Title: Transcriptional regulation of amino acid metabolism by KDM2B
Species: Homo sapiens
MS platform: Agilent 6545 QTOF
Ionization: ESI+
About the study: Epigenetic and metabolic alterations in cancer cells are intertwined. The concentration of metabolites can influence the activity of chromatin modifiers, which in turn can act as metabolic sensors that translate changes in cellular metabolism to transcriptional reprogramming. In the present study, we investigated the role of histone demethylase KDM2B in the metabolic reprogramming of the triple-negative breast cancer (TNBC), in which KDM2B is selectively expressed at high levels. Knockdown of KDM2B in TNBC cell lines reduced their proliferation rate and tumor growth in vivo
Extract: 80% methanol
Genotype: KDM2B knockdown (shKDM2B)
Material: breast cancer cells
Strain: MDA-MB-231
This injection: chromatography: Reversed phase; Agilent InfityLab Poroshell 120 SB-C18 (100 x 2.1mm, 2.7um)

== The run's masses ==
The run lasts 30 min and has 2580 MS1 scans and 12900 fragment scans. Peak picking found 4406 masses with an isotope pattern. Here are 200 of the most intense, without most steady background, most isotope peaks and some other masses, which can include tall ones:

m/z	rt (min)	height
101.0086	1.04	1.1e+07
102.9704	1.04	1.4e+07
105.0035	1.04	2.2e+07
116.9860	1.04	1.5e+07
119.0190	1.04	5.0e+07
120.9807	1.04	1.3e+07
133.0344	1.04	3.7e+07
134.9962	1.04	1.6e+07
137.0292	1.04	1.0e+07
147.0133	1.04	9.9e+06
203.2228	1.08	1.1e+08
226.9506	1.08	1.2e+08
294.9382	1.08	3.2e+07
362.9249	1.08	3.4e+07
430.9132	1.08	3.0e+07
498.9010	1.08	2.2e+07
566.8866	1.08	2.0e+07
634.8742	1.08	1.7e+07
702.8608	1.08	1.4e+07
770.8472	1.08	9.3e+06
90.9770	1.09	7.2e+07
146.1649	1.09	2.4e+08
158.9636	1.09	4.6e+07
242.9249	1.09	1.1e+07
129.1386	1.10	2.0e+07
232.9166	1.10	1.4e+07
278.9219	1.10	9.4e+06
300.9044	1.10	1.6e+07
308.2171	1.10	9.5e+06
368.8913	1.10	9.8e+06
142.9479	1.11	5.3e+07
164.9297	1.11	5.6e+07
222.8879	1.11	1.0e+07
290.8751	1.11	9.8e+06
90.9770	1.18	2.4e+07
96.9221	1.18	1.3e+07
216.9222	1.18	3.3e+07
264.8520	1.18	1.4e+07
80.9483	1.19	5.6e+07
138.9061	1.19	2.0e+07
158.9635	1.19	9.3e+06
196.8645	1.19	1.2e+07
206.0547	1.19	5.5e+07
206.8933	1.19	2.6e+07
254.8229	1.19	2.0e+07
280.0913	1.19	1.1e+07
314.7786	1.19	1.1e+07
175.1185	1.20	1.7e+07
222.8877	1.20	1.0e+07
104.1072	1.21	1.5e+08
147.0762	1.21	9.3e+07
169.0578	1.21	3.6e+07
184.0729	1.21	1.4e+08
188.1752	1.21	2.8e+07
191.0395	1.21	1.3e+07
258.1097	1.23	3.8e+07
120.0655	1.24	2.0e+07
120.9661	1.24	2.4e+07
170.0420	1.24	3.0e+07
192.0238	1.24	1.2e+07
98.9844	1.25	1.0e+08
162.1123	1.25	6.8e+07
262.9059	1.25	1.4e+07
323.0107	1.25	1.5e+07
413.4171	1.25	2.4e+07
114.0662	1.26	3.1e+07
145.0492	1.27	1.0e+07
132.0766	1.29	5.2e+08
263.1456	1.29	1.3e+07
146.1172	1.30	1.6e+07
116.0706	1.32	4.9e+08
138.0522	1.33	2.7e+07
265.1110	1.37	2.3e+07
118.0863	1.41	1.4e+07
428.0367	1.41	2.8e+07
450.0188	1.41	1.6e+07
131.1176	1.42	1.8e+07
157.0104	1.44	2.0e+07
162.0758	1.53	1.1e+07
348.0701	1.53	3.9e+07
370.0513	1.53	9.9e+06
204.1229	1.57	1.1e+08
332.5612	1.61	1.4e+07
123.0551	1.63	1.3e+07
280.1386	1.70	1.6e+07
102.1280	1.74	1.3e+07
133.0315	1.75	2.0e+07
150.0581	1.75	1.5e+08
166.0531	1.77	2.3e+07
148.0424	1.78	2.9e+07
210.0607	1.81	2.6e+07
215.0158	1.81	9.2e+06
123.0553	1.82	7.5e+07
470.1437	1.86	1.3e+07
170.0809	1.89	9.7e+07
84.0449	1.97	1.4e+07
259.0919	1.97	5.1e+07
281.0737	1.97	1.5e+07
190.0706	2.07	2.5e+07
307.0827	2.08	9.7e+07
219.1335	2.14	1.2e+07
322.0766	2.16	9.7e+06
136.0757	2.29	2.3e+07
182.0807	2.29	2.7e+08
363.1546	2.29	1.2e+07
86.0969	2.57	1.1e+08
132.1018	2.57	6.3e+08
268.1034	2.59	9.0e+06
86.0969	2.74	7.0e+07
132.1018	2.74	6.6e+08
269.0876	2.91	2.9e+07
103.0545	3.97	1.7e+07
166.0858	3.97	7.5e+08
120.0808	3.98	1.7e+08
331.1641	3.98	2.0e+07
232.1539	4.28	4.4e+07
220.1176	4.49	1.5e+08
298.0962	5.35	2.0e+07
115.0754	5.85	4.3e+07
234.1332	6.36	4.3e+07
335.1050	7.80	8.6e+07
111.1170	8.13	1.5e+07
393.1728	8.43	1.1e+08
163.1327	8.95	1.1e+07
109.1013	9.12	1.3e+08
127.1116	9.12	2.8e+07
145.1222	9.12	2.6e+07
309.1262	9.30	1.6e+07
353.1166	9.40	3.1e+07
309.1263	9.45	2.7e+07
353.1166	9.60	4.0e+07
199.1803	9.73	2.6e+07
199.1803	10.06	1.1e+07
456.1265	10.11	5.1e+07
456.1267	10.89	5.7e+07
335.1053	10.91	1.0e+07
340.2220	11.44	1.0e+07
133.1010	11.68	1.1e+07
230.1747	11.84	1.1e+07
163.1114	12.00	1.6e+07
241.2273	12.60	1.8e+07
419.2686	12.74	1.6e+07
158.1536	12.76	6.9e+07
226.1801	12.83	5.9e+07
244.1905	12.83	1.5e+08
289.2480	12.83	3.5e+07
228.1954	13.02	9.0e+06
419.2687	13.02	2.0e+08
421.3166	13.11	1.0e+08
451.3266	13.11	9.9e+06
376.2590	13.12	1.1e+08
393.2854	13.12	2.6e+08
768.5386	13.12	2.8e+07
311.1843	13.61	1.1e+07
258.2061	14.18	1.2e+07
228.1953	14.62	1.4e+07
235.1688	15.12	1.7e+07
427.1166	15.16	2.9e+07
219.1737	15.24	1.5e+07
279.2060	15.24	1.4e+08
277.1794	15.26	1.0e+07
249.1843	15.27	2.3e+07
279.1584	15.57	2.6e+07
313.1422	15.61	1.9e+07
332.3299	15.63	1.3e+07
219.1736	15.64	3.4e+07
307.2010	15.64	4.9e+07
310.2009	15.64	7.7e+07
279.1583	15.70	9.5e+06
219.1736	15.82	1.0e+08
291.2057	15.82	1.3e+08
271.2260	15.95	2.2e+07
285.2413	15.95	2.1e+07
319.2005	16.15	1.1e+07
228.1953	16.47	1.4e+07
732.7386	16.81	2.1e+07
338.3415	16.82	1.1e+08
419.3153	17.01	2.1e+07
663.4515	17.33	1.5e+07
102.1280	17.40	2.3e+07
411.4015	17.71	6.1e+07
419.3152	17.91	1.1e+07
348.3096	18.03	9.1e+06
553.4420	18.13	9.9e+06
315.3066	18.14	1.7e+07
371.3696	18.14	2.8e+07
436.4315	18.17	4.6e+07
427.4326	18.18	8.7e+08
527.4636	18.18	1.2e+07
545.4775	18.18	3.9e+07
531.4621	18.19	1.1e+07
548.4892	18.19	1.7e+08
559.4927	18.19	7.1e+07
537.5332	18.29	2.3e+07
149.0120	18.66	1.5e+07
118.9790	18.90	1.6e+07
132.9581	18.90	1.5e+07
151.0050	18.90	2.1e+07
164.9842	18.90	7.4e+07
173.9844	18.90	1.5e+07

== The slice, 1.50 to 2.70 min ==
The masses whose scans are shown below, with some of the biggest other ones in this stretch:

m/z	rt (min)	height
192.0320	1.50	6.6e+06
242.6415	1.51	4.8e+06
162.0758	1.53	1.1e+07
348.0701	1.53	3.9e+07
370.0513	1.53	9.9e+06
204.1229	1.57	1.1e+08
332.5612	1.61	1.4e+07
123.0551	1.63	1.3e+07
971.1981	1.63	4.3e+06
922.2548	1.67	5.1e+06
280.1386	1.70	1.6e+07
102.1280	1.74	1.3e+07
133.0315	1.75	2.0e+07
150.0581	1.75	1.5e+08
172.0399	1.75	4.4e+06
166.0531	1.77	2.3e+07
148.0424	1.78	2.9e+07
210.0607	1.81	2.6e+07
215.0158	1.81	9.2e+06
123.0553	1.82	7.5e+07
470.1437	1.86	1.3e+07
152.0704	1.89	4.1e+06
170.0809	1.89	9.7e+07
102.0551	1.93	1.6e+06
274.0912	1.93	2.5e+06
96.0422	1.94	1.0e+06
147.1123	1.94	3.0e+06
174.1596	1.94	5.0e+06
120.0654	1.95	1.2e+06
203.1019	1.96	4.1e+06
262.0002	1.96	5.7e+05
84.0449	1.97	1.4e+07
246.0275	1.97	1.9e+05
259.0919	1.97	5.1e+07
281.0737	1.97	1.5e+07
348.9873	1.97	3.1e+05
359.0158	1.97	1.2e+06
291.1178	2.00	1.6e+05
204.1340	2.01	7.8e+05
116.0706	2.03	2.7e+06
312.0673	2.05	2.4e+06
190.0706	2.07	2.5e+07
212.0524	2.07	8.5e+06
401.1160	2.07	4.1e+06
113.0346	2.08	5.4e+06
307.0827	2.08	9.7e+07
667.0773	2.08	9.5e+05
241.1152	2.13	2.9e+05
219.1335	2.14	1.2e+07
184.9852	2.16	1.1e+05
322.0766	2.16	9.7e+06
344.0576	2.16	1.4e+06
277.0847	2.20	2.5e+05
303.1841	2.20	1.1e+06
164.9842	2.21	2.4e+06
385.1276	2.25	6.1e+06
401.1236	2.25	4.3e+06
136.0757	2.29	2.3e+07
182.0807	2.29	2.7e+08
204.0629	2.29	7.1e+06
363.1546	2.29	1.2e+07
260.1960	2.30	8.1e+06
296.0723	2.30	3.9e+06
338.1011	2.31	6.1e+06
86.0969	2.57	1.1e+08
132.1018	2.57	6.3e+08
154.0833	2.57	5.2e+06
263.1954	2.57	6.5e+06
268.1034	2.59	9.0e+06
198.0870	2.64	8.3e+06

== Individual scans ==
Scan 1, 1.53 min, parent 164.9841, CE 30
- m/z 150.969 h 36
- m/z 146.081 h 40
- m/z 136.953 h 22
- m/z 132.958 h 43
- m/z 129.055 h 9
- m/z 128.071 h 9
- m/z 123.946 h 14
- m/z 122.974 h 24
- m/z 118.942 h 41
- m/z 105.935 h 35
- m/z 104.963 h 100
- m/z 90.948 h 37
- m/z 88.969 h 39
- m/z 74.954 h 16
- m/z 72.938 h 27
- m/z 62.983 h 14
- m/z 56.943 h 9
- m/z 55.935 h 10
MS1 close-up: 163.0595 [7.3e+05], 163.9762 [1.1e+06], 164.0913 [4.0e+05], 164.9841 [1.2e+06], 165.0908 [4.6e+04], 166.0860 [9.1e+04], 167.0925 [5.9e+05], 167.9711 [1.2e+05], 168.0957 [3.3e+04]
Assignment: Reads as inorganic or metal-containing ion. (p = 0.80)

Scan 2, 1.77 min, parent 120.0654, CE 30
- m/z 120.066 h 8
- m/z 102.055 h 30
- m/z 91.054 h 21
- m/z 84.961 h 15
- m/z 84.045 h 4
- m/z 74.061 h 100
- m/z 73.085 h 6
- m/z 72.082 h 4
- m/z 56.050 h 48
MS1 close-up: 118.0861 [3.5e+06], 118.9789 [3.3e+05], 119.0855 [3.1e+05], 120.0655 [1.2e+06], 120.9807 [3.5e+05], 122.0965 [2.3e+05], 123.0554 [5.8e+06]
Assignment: Likely formula C4H9NO3 ([M+H]+, ion C4H10NO3+). (p = 0.98). Likely class: Carboxylic acids and derivatives.
Chance of each structure for C4H9NO3 [M+H]+:
  threonine, CC(O)C(N)C(=O)O (0.16)
  something else (0.84)

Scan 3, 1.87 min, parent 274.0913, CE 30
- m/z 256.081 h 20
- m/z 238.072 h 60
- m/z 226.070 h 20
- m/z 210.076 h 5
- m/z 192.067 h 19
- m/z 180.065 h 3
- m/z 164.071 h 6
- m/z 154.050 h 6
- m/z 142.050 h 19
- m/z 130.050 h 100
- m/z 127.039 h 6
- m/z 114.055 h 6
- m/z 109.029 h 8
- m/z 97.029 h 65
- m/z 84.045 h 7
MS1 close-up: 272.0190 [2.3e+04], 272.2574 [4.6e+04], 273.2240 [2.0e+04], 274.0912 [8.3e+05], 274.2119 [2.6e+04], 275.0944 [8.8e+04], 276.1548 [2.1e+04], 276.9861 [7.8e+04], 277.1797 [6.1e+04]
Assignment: Ion formula C11H16NO7+; adduct and structure open. (p = 0.99). Likely class: Carboxylic acids and derivatives.
Chance of each structure for C11H17NO8 [M+H-H2O]+:
  N-Fructosyl pyroglutamate, O=C(O)C1CCC(=O)N1CC1(O)OC(CO)C(O)C1O (0.12)
  O=C(O)C1CCC(=O)N1CC1(O)OCC(O)C(O)C1O (0.07)
  O=C(CN1C(=O)CCC1C(=O)O)C(O)C(O)C(O)CO (0.04)
  something else (0.77)

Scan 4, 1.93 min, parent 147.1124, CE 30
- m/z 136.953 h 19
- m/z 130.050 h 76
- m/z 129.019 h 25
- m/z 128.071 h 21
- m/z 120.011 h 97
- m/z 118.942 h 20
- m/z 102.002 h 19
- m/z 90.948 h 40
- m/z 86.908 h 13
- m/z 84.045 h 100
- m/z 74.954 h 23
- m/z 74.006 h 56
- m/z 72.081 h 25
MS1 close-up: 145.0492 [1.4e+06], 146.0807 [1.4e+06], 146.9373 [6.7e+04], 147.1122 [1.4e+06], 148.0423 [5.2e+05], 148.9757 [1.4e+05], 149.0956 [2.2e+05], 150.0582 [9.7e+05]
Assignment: Precursor loses C2H5NO2 to 72.081. Ion formula C6H15N2O2+; adduct and structure open. Some main peaks are unassigned, so the spectrum may be mixed.

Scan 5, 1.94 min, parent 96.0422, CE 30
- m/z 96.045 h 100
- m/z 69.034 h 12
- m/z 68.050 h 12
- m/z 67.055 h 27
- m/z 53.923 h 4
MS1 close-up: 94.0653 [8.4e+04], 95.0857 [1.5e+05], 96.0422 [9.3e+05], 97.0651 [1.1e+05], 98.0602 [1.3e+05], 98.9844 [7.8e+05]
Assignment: Tentative composition C5H6NO+.

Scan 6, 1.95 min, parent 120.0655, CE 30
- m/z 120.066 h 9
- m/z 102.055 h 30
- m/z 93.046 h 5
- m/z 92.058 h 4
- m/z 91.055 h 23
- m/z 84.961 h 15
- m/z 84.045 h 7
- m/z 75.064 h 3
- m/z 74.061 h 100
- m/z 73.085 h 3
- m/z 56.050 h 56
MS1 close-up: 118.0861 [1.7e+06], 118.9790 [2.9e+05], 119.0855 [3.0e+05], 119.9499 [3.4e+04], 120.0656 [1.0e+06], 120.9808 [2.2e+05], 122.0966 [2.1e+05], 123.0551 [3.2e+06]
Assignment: Likely formula C4H9NO3 ([M+H]+, ion C4H10NO3+). (p = 0.98) Likely class: Carboxylic acids and derivatives.

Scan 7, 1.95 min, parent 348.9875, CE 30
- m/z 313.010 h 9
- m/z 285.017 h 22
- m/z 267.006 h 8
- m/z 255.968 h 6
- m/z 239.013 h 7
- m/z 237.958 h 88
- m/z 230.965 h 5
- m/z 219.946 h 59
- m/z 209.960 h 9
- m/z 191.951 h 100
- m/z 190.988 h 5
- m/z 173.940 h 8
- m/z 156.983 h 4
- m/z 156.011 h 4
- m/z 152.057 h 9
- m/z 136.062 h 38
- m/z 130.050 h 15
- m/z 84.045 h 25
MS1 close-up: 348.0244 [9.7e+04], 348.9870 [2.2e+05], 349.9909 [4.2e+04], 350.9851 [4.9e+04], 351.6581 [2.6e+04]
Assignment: Precursor loses C5H7NO3 to 219.946. Small ions: 136.062 C5H6N5+, 84.045 C4H6NO+. Often a marker: 136.062 (protonated adenine), 84.045 (glutamate or glutamine fragment); isomers are possible. No formula scored well. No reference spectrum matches.

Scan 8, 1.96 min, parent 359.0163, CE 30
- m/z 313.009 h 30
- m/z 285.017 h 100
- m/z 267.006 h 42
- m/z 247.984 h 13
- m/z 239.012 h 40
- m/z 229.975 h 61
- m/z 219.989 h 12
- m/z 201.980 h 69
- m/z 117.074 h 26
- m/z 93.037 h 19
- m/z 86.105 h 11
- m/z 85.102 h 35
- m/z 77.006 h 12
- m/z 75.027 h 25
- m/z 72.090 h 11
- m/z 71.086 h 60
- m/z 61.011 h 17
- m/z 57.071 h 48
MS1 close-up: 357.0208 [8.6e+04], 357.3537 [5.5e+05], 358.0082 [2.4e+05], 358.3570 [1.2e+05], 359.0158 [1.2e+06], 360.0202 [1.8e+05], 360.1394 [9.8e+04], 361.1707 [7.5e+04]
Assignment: Likely iron adduct ion: FeC11H15N2O8+. (p = 0.51)

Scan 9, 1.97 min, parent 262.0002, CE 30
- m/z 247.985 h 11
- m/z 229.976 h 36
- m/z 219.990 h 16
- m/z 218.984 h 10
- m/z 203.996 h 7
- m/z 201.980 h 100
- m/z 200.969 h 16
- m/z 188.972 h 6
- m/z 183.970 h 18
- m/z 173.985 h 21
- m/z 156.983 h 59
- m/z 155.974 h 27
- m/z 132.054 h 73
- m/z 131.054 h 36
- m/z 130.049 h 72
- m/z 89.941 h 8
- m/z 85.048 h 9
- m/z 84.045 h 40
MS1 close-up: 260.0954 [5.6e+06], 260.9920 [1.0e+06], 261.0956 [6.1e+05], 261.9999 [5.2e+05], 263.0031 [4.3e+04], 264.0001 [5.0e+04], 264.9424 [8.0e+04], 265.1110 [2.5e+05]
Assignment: Reads as inorganic or metal-containing ion. (p = 0.80)

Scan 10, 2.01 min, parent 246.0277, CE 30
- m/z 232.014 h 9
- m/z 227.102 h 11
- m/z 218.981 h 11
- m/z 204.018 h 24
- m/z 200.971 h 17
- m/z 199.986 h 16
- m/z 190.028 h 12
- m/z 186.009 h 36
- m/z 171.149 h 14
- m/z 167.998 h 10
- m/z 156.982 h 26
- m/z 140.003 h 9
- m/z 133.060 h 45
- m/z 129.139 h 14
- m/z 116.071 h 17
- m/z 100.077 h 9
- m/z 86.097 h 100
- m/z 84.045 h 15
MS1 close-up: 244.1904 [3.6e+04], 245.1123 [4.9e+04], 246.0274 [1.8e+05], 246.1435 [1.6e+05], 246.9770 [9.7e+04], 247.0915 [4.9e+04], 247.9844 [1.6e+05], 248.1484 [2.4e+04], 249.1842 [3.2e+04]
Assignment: Precursor loses C2H2O to 204.018, C2H7N to 200.971, C2H4O2 to 186.009. Small ions: 84.045 C4H6NO+. No formula scored well. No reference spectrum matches.

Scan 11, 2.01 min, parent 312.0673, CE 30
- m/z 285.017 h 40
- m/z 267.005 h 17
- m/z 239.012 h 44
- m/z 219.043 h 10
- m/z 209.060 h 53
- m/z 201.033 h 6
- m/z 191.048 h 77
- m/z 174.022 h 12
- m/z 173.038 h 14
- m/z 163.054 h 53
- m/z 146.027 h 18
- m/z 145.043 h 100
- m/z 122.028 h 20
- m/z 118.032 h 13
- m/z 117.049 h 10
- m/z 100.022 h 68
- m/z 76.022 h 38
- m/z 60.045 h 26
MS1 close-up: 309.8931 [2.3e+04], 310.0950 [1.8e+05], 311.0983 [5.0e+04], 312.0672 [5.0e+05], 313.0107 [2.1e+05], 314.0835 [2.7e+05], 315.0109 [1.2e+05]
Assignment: [M+H]+ of C9H17N3O5S2; probably Cys-Ser-Cys, NC(CS)C(=O)NC(CO)C(=O)NC(CS)C(=O)O or a near isomer. (p = 0.72)

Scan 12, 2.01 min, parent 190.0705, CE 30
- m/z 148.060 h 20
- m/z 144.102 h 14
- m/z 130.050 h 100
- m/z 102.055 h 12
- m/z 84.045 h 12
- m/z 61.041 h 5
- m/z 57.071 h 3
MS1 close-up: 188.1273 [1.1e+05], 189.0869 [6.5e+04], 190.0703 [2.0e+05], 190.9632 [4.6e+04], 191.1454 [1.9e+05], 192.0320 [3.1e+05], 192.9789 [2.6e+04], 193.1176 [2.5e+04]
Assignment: Ion formula C7H12NO5+; adduct and structure open. (p = 0.98) Likely class: Carboxylic acids and derivatives. Another ion of the same compound would help confirm this.

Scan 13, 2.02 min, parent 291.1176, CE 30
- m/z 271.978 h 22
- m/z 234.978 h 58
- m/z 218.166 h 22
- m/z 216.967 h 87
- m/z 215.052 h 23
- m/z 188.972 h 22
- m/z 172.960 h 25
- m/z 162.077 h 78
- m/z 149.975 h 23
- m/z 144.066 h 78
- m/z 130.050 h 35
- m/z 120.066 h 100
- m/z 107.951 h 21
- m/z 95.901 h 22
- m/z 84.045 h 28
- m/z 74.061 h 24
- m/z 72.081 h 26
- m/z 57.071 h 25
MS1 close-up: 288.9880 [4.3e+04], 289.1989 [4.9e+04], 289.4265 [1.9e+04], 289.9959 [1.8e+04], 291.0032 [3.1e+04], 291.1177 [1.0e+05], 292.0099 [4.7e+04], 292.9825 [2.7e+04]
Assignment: Ion formula C11H19N2O7+; adduct and structure open. Another ion of the same compound would help confirm this. (p = 0.94)

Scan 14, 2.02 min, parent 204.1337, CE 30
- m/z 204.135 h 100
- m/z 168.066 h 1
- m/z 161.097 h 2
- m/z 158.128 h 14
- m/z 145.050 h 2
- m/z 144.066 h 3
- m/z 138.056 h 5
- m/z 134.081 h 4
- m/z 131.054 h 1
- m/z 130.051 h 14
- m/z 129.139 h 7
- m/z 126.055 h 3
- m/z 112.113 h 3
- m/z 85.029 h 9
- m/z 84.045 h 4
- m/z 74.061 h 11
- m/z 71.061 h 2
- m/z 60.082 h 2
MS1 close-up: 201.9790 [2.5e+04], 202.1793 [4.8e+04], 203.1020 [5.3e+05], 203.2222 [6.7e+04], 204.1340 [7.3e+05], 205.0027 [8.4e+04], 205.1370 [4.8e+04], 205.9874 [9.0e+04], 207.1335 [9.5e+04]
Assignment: Precursor loses CH2O2 to 158.128. Tentative composition C8H18N3O3+. Another ion of the same compound would help confirm this. (p = 0.89)

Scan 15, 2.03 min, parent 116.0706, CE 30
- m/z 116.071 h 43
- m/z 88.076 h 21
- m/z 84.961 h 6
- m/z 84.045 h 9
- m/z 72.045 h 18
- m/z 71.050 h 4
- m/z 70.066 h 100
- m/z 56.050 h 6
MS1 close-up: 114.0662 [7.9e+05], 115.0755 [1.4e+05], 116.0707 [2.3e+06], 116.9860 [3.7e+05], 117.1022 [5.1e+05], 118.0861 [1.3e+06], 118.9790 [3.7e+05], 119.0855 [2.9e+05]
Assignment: Ion formula C5H10NO2+; adduct and structure open. Possibly formed in the source. (p = 1.00)

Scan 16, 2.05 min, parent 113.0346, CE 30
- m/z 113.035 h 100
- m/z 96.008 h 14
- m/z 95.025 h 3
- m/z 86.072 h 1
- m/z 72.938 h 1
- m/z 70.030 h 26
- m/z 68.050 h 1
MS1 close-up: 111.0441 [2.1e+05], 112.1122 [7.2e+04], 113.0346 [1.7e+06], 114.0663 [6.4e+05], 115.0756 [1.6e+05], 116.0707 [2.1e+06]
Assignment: Precursor loses NH3 to 96.008, HNCO to 70.030. Likely Uracil, O=c1cc[nH]c(=O)[nH]1 (C4H4N2O2, [M+H]+). (p = 0.80). Likely class: Diazines.
Chance of each structure for C4H4N2O2 [M+H]+:
  Uracil, O=c1cc[nH]c(=O)[nH]1 (0.80)
  something else (0.20)

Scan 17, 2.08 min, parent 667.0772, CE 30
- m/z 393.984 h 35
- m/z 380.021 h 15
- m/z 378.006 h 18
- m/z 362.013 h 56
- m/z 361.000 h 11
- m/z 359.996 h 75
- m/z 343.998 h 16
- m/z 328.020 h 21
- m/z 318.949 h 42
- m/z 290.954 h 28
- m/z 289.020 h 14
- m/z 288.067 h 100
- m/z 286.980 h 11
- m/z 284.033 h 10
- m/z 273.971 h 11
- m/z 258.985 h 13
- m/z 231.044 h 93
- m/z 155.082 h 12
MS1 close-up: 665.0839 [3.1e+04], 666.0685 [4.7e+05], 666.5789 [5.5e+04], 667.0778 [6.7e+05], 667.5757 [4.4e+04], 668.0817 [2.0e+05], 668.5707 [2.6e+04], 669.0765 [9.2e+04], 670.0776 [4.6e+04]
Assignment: Small ions: 155.082 C7H11N2O2+. No formula scored well. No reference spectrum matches.

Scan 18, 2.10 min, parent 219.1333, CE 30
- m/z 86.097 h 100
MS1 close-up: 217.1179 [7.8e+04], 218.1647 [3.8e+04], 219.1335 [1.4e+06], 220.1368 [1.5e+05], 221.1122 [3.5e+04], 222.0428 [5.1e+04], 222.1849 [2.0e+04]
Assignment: Likely formula C9H18N2O4 ([M+H]+, ion C9H19N2O4+). (p = 1.00). Likely class: Carboxylic acids and derivatives.
Chance of each structure for C9H18N2O4 [M+H]+:
  isoleucylserine, CCC(C)C(N)C(=O)NC(CO)C(=O)O (0.17)
  something else (0.83)

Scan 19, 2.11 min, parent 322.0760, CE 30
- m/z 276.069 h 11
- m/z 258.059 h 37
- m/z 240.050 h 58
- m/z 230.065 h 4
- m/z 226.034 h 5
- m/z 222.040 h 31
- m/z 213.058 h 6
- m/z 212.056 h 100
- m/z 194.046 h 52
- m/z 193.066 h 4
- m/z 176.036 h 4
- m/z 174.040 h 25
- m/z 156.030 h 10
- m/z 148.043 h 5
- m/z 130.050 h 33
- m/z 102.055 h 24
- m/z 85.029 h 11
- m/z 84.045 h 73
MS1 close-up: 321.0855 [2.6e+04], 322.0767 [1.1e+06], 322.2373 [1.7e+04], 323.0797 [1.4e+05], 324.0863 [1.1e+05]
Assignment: Likely formula C11H15NO10 ([M+H]+, ion C11H16NO10+). (p = 0.99) Likely class: Carboxylic acids and derivatives.

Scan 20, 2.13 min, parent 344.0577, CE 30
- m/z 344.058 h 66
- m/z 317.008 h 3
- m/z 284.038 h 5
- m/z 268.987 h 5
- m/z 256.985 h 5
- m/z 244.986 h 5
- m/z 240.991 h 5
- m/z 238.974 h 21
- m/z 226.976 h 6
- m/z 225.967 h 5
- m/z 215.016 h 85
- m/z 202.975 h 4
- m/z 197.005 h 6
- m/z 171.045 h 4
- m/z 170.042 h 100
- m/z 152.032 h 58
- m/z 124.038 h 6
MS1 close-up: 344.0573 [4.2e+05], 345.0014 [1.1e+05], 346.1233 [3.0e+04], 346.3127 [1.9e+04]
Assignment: Elutes with scan 19, and the two masses fit one molecule, C11H15NO10, as [M+H]+ there and [M+Na]+ here. The ion is then C11H15NNaO10+.

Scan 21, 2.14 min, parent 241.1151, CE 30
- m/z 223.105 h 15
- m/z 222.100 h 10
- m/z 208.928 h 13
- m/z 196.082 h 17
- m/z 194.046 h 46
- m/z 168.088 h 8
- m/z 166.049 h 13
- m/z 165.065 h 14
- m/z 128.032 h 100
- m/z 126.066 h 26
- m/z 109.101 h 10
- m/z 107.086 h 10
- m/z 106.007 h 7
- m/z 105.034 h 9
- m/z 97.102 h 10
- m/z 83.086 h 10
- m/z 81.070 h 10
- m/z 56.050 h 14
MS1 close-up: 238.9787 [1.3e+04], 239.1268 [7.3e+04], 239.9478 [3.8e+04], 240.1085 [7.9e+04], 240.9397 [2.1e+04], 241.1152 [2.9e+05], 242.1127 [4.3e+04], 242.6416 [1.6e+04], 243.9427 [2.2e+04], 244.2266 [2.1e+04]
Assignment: Comes out with scan 18, and the two masses fit one molecule, C9H18N2O4, as [M+H]+ there and [M+Na]+ here. The ion is then C9H18N2NaO4+.

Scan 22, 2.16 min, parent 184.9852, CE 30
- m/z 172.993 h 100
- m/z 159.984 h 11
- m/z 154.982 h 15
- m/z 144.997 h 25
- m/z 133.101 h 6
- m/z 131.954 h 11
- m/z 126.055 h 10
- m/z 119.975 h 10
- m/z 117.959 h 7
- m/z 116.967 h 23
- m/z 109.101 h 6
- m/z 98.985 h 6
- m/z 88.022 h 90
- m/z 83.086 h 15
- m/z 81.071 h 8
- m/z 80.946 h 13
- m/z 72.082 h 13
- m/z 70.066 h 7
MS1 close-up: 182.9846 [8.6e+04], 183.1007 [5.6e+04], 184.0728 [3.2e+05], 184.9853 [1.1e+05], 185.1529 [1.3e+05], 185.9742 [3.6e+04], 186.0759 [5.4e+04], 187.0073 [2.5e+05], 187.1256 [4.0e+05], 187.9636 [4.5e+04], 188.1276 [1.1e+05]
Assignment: No formula scored well. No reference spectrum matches. The spectrum may be mixed.

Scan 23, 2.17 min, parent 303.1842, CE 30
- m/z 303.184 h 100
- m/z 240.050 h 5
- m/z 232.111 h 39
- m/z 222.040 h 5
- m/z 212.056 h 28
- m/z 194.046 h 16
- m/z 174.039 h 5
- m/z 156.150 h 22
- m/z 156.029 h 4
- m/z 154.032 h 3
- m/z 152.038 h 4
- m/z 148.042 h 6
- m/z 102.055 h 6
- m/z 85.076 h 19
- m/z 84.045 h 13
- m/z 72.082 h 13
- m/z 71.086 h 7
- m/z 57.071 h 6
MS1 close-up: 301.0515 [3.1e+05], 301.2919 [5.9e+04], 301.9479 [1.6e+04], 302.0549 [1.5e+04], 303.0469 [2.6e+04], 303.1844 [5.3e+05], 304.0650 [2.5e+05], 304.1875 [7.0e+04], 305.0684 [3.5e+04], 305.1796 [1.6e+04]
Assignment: Small ions: 156.150 C8H18N3+, 102.055 C4H8NO2+, 85.076 C4H9N2+, 84.045 C4H6NO+, 71.086 C5H11+. Often a marker: 84.045 (glutamate or glutamine fragment); isomers are possible. No formula scored well. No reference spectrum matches.

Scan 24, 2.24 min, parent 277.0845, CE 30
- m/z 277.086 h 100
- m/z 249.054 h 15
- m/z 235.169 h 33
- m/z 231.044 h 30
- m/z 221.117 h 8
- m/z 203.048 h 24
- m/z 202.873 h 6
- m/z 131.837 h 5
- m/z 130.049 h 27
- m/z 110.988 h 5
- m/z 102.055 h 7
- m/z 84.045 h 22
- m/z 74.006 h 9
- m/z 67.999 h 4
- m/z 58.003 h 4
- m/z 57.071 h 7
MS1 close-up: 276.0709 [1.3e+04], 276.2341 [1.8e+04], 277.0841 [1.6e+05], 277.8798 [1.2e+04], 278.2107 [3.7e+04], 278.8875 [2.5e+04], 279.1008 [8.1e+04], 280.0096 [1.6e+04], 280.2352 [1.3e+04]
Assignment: Precursor loses C2H4 to 249.054, C2H6O to 231.044, C8H13NO5 to 74.006. Tentative composition C10H17N2O5S+. Another ion of the same compound would help confirm this. (p = 0.78)

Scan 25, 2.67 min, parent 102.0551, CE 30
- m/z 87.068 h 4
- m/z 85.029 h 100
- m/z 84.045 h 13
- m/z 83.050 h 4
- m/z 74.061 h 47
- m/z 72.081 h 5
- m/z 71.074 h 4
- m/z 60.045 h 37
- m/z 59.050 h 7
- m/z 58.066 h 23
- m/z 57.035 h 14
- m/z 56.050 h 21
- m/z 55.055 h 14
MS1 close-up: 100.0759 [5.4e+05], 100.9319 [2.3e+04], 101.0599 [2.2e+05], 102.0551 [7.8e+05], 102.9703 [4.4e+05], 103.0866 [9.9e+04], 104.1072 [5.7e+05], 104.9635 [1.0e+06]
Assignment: Precursor loses NH3 to 85.029, CO to 74.061, C2H2O to 60.045, CO2 to 58.066. Likely formula C4H7NO2 ([M+H]+, ion C4H8NO2+). (p = 0.86).
Chance of each structure for C4H7NO2 [M+H]+:
  Acetoacetamide, CC(=O)CC(N)=O (0.35)
  something else (0.65)

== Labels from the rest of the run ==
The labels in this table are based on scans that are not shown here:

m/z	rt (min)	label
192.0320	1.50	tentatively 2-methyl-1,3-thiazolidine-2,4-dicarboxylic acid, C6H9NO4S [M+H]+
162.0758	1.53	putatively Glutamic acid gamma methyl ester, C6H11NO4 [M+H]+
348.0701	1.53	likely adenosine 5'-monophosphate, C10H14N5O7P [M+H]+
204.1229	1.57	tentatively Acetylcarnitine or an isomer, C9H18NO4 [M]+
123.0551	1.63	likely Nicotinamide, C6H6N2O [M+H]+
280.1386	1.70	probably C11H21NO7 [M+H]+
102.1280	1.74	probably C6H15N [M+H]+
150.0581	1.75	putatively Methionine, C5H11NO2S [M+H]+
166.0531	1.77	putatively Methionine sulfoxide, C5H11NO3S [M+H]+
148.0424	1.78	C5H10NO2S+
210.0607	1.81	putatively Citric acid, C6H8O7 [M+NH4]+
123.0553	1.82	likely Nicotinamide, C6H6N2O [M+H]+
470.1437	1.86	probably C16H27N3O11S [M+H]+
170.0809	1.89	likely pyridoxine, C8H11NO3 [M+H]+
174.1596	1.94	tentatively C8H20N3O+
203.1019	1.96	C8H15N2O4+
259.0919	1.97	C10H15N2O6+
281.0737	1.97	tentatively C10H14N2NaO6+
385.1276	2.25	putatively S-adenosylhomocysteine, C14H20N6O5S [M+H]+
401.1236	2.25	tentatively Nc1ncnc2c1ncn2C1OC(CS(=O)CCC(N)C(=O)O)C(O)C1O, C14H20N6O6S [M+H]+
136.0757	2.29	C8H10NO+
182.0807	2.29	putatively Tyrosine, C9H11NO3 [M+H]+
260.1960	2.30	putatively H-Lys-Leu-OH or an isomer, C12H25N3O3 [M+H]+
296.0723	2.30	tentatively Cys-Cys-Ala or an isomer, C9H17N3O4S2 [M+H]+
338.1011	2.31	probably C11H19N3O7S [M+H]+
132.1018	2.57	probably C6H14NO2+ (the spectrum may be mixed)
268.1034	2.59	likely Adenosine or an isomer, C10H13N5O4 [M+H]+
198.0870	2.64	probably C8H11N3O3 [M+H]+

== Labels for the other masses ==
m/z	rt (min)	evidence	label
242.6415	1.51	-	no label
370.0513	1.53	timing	probably [M+Na]+ of the molecule that gives 348.0701 (likely adenosine 5'-monophosphate)
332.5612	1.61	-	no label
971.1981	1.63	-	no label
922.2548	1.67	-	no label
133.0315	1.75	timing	probably [M+H-NH3]+ of the molecule that gives 150.0581 (putatively Methionine)
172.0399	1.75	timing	probably [M+Na]+ of the molecule that gives 150.0581 (putatively Methionine)
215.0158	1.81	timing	probably [M+Na]+ of the molecule that gives 210.0607 (putatively Citric acid)
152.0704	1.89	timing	probably [M+H-H2O]+ of the molecule that gives 170.0809 (likely pyridoxine)
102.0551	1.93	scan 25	probably C4H7NO2 [M+H]+
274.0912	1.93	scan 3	C11H16NO7+
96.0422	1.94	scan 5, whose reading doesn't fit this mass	no label
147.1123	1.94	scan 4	probably C6H15N2O2+ (the spectrum may be mixed)
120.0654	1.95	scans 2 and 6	probably C4H9NO3 [M+H]+
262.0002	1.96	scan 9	probably an inorganic or metal-containing ion
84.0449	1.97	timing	probably [M+H-H2O]+ of the molecule that gives 102.0551 (C4H7NO2)
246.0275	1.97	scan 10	no label
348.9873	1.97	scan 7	no label
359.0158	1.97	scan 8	probably an iron adduct ion
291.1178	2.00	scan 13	probably C11H19N2O7+
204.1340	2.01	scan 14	tentatively C8H18N3O3+
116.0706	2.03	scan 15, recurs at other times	C5H10NO2+ (perhaps background, or a peak's tail)
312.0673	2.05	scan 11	likely Cys-Ser-Cys or an isomer, C9H17N3O5S2 [M+H]+
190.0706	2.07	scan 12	probably C7H12NO5+, which with 212.0524 and 401.1160 fits [M+H]+ of C7H11NO5
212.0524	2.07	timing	probably [M+Na]+ of the molecule that gives 190.0706 (C7H11NO5)
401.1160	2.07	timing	probably [2M+Na]+ of the molecule that gives 190.0706 (C7H11NO5)
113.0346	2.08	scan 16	likely Uracil, C4H4N2O2 [M+H]+
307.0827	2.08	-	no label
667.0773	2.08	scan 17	no label
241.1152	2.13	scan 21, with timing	probably [M+Na]+ of the molecule that gives 219.1335 (C9H18N2O4)
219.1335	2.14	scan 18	probably C9H18N2O4 [M+H]+
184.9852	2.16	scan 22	no label
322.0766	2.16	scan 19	probably C11H15NO10 [M+H]+
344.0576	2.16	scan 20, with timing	probably [M+Na]+ of the molecule that gives 322.0766 (C11H15NO10)
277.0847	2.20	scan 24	tentatively C10H17N2O5S+
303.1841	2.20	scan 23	no label
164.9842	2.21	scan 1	probably an inorganic or metal-containing ion
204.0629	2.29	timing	probably [M+Na]+ of the molecule that gives 182.0807 (putatively Tyrosine)
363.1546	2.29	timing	probably [2M+H]+ of the molecule that gives 182.0807 (putatively Tyrosine)
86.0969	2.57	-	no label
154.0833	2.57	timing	probably [M+Na]+ of the molecule that gives 132.1018 (C6H13NO2)
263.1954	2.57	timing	probably [2M+H]+ of the molecule that gives 132.1018 (C6H13NO2)

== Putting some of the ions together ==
- At 1.53 min, 2 masses probably come from one molecule, likely adenosine 5'-monophosphate (C10H14N5O7P): 348.0701 [M+H]+ and 370.0513 [M+Na]+.
- At 1.75 min, 3 masses probably come from one molecule, putatively Methionine (C5H11NO2S): 150.0581 [M+H]+, 172.0399 [M+Na]+ and 133.0315 [M+H-NH3]+.
- At 1.81 min, 2 masses probably come from one molecule, putatively Citric acid (C6H8O7): 210.0607 [M+NH4]+ and 215.0158 [M+Na]+.
- At 1.89 min, 2 masses probably come from one molecule, likely pyridoxine (C8H11NO3): 170.0809 [M+H]+ and 152.0704 [M+H-H2O]+.
- At 1.93 min, 2 masses probably come from one molecule, C4H7NO2: 102.0551 [M+H]+ and 84.0449 [M+H-H2O]+.
- At 2.07 min, 3 masses probably come from one molecule, C7H11NO5: 190.0706 [M+H]+, 212.0524 [M+Na]+ and 401.1160 [2M+Na]+.
- At 2.14 min, 2 masses probably come from one molecule, C9H18N2O4: 219.1335 [M+H]+ and 241.1152 [M+Na]+.
- At 2.16 min, 2 masses probably come from one molecule, C11H15NO10: 322.0766 [M+H]+ and 344.0576 [M+Na]+.
- At 2.29 min, 3 masses probably come from one molecule, putatively Tyrosine (C9H11NO3): 182.0807 [M+H]+, 204.0629 [M+Na]+ and 363.1546 [2M+H]+.
- At 2.57 min, 3 masses probably come from one molecule, C6H13NO2: 132.1018 [M+H]+, 154.0833 [M+Na]+ and 263.1954 [2M+H]+.